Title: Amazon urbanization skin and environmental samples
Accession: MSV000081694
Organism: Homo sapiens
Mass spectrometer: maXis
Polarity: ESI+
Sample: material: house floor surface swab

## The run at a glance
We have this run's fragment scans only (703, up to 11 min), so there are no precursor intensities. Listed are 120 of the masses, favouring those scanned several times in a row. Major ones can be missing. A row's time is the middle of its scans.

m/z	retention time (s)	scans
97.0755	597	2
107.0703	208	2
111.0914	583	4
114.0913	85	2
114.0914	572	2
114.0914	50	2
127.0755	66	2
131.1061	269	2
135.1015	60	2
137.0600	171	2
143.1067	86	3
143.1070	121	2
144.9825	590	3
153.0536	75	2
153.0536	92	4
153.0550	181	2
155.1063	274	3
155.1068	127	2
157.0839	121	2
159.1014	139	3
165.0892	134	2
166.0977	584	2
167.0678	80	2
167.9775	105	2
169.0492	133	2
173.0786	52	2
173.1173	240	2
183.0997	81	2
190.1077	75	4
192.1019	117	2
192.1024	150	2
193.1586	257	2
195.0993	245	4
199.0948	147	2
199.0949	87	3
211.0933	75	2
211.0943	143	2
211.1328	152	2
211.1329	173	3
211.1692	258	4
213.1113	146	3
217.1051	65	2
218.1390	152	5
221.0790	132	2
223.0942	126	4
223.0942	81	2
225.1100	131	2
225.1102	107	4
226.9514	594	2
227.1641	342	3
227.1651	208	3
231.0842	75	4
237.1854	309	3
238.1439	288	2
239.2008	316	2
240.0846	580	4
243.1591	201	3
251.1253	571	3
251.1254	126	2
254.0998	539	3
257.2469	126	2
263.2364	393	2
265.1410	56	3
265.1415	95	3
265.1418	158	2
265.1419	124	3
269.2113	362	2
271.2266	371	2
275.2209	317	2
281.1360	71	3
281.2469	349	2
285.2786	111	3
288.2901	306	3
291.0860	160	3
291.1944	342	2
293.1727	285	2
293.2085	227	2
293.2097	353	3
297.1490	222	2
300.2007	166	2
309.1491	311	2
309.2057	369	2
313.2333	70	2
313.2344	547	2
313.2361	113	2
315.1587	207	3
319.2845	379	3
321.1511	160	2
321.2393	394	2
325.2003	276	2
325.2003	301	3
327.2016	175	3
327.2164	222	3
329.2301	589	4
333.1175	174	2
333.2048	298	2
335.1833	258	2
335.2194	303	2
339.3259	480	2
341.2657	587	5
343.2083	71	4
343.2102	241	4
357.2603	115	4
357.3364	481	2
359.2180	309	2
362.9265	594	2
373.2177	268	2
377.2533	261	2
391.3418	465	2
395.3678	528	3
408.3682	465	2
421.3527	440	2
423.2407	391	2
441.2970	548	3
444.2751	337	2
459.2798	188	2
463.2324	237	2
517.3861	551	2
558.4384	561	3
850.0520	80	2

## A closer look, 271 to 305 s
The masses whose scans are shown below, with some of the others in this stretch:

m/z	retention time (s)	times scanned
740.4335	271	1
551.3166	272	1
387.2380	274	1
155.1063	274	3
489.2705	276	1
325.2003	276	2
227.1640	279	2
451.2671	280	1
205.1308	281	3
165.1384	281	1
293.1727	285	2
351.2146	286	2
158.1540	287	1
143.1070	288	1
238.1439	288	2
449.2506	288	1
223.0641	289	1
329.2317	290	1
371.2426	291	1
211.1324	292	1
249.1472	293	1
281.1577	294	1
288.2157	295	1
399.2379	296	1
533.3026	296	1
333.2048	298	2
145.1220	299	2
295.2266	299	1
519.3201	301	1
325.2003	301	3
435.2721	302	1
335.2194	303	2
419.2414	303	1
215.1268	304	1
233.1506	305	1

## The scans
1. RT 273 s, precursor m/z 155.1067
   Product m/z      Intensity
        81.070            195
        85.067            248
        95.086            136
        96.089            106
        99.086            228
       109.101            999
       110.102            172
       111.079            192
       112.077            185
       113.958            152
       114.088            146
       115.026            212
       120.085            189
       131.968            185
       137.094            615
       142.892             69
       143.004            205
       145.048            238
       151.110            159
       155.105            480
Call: The ion is C9H15O2+.

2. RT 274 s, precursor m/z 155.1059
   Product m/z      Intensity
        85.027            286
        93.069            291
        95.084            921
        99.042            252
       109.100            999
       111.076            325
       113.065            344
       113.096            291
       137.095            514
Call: The ion is C9H15O2+. This scan alone may not settle the call.

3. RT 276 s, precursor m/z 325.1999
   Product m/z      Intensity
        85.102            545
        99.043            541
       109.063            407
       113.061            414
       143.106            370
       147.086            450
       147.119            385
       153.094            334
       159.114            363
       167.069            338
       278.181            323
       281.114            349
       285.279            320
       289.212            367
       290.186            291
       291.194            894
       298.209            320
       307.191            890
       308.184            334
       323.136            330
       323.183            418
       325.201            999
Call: Ion formula probably C18H29O5+. This scan alone may not settle the call.

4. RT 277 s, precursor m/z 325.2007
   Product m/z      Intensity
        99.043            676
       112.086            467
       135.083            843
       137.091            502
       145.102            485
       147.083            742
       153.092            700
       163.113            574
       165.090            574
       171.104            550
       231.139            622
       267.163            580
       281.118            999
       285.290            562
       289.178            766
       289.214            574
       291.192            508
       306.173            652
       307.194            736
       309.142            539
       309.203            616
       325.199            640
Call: Ion formula probably C18H29O5+. Some main peaks are unassigned, so the spectrum may be mixed.

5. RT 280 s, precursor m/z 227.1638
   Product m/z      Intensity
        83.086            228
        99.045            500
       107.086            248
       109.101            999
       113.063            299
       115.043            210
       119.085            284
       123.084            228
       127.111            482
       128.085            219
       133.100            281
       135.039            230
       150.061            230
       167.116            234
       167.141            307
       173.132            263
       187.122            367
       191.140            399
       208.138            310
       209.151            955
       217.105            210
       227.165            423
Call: The ion is C13H23O3+.

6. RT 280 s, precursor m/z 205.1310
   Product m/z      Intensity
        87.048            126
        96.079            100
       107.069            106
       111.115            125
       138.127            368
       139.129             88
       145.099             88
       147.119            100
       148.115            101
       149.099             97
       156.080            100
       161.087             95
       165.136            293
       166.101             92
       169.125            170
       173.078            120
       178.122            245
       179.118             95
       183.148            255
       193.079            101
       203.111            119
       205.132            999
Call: Ion formula probably C10H18N2NaO+. The call may need more than this one scan.

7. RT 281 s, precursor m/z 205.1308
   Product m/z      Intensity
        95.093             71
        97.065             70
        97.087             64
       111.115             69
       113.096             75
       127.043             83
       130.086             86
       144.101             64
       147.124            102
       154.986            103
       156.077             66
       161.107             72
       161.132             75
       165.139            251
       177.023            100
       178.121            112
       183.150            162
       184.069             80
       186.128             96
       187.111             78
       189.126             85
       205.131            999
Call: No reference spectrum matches. No confident formula. Small ions: 165.139 C10H17N2+, 161.107 C10H13N2+, 147.124 C5H15N4O+, 97.065 C6H9O+.

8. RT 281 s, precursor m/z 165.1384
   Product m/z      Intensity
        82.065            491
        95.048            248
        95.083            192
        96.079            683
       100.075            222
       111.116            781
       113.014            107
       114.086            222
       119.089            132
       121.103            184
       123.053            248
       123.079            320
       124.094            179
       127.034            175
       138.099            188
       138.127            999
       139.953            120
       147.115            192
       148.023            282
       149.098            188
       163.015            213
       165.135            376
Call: Ion formula probably C10H17N2+. Some main peaks are unassigned, so the spectrum may be mixed.

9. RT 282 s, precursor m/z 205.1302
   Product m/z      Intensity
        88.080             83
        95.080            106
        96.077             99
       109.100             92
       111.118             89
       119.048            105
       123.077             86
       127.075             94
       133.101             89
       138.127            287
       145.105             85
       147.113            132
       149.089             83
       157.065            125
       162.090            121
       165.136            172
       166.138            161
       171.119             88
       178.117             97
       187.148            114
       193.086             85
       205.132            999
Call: Ion formula probably C10H18N2NaO+. The call may need more than this one scan.

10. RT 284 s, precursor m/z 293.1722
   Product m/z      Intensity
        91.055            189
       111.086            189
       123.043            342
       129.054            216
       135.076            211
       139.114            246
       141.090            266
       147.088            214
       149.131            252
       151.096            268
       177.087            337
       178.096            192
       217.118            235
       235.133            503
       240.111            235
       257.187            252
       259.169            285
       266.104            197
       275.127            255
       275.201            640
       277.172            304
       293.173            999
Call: Ion formula probably C15H26NaO4+. The call may need more than this one scan.

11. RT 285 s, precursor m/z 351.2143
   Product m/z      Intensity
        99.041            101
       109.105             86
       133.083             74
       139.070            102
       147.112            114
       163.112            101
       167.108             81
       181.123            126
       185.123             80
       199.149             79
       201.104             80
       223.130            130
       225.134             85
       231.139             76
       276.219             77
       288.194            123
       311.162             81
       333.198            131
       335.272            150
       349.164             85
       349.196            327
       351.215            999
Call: The ion is C18H32NaO5+. This ion alone may not settle the call.

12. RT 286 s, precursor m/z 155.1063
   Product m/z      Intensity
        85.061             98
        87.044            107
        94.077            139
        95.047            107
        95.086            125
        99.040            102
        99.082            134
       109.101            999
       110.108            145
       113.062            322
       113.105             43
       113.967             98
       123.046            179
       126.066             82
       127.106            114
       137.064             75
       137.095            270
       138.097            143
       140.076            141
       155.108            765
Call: C9H15O2+; most likely C9H14O2 as [M+H]+. No structure assigned.
Candidates for C9H14O2 [M+H]+, with the chance of each: 5-pentyl-3H-furan-2-one, CCCCCC1=CCC(=O)O1 0.11; 2-(3-methylcyclohexen-1-yl)acetic acid, CC1C=C(CC(=O)O)CCC1 0.06; 4-methyl-3-prop-2-enyloxan-2-one, C=CCC1C(=O)OCCC1C 0.04; something else 0.79
Peak formulas, by exact mass: 87.044 C4H7O2+ loss of C5H8; 95.086 C7H11+ loss of C2H4O2; 109.101 C8H13+ loss of CH2O2; 137.095 C9H13O+ loss of H2O; 155.108 precursor

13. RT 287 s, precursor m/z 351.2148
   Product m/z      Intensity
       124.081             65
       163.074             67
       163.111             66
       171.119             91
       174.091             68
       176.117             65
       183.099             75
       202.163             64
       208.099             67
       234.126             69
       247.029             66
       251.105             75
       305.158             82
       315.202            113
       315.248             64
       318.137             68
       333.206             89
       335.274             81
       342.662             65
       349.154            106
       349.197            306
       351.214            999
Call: Ion formula probably C18H32NaO5+. This ion alone may not settle the call.

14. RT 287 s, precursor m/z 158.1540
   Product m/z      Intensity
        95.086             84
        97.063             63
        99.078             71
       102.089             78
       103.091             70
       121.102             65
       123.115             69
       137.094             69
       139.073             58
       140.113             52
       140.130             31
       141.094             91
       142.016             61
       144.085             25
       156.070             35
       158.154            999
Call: Ion formula probably C9H20NO+.

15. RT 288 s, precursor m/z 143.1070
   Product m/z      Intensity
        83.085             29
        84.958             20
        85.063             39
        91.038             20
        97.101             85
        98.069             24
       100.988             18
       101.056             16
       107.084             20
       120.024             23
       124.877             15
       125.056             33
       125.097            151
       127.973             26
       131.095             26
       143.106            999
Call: C8H15O2+; most likely C8H14O2 as [M+H]+. No structure assigned.
Candidates for C8H14O2 [M+H]+, with the chance of each: CCCC1CCCC(=O)O1 0.29; gamma-Octanolactone, CCCCC1CCC(=O)O1 0.09; Cyclohexylacetic acid, O=C(O)CC1CCCCC1 0.06; something else 0.56
Peak formulas, by exact mass: 83.085 C6H11+ loss of C2H4O2; 97.101 C7H13+ loss of CH2O2; 125.097 C8H13O+ loss of H2O; 143.106 precursor

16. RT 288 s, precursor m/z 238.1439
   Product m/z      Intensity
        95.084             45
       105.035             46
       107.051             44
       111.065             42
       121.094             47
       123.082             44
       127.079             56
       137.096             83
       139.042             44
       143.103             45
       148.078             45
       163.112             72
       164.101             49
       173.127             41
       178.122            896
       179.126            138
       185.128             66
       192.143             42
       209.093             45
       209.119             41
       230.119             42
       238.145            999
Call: C13H20NO3+; most likely C13H19NO3 as [M+H]+. No structure assigned.
Peak formulas, by exact mass: 137.096 C9H13O+; 163.112 C11H15O+ loss of C2H5NO2; 178.122 C11H16NO+ loss of C2H4O2; 238.145 precursor

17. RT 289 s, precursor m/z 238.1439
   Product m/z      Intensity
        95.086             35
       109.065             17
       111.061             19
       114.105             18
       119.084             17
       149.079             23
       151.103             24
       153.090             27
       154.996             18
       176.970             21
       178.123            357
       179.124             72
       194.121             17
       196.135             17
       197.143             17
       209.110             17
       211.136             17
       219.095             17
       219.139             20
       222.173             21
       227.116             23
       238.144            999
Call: C13H20NO3+; most likely C13H19NO3 as [M+H]+. No structure assigned.
Peak formulas, by exact mass: 95.086 C7H11+; 109.065 C7H9O+; 153.090 C9H13O2+ loss of C4H7NO; 178.123 C11H16NO+ loss of C2H4O2; 196.135 C11H18NO2+ loss of C2H2O; 238.144 precursor

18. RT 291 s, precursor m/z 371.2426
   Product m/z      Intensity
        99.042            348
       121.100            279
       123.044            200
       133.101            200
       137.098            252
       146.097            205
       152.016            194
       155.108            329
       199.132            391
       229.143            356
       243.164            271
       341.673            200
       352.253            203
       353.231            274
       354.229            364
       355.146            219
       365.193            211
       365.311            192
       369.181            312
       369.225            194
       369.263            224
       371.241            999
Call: Ion formula probably C20H35O6+. Some main peaks are unassigned, so the spectrum may be mixed.

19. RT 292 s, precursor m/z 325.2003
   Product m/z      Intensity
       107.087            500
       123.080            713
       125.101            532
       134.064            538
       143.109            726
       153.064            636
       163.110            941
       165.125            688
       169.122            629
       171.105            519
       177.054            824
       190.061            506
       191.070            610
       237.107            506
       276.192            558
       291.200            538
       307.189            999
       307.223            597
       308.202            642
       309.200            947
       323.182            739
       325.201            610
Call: Ion formula probably C18H29O5+. This scan alone may not settle the call. Some main peaks are unassigned, so the spectrum may be mixed.

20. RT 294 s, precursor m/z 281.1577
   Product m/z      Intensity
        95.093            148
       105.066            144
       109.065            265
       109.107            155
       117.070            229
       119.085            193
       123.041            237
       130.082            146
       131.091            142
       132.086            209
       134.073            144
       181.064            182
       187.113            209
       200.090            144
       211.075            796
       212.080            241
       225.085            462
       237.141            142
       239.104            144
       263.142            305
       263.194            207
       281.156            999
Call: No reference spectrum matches. No confident formula. Small ions: 119.085 C9H11+, 117.070 C9H9+.

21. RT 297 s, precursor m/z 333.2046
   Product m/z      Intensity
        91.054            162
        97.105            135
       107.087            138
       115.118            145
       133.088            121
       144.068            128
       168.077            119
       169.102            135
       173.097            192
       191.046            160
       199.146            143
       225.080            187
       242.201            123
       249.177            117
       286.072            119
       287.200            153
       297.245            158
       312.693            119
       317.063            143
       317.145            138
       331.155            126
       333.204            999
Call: Ion formula probably C20H29O4+. The call may need more than this one scan. Some main peaks are unassigned, so the spectrum may be mixed.

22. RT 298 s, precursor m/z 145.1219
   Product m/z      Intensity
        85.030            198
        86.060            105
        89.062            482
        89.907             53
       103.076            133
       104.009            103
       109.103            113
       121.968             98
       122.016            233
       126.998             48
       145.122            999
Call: Ion formula probably C8H17O2+. This scan alone may not settle the call.

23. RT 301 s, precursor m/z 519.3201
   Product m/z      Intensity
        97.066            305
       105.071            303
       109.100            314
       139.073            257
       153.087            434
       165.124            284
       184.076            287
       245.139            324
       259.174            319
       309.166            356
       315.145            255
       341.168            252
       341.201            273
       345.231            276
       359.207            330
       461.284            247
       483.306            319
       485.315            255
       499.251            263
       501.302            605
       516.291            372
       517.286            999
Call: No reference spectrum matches. No confident formula. Small ions: 105.071 C8H9+, 97.066 C6H9O+.

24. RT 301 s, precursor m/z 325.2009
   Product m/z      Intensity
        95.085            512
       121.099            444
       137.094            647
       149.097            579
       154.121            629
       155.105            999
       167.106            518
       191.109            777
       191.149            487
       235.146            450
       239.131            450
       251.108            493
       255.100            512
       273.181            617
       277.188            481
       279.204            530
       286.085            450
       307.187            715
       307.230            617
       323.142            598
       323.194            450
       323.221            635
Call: Ion formula probably C18H29O5+. Some main peaks are unassigned, so the spectrum may be mixed.

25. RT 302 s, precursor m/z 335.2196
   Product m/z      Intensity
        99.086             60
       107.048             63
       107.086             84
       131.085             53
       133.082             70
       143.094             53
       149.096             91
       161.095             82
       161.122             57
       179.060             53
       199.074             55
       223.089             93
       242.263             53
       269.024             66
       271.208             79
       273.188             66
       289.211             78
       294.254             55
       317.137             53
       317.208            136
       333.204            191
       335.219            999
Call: Ion formula probably C18H32NaO4+. This ion alone may not settle the call.

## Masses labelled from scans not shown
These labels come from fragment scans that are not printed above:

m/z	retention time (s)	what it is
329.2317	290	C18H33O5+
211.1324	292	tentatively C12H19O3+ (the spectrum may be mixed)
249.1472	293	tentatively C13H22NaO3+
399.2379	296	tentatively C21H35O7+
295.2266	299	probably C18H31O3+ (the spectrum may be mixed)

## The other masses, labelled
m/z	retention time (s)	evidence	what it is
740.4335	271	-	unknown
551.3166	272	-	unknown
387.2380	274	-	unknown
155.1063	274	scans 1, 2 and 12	probably C9H14O2 [M+H]+
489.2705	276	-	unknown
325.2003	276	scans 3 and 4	tentatively C18H29O5+
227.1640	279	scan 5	probably C13H23O3+
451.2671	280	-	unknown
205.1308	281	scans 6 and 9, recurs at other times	tentatively C10H18N2NaO+ (perhaps background, or a peak's tail)
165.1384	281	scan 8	tentatively C10H17N2+ (the spectrum may be mixed)
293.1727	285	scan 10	tentatively C15H26NaO4+
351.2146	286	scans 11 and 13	probably C18H32NaO5+
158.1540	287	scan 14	tentatively C9H20NO+
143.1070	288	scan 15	probably C8H14O2 [M+H]+
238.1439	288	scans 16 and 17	probably C13H19NO3 [M+H]+
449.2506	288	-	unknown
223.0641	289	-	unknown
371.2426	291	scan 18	tentatively C20H35O6+ (the spectrum may be mixed)
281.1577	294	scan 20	unknown
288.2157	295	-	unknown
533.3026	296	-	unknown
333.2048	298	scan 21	tentatively C20H29O4+ (the spectrum may be mixed)
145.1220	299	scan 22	tentatively C8H17O2+
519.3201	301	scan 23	unknown
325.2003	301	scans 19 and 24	tentatively C18H29O5+ (the spectrum may be mixed)
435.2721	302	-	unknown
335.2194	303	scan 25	tentatively C18H32NaO4+
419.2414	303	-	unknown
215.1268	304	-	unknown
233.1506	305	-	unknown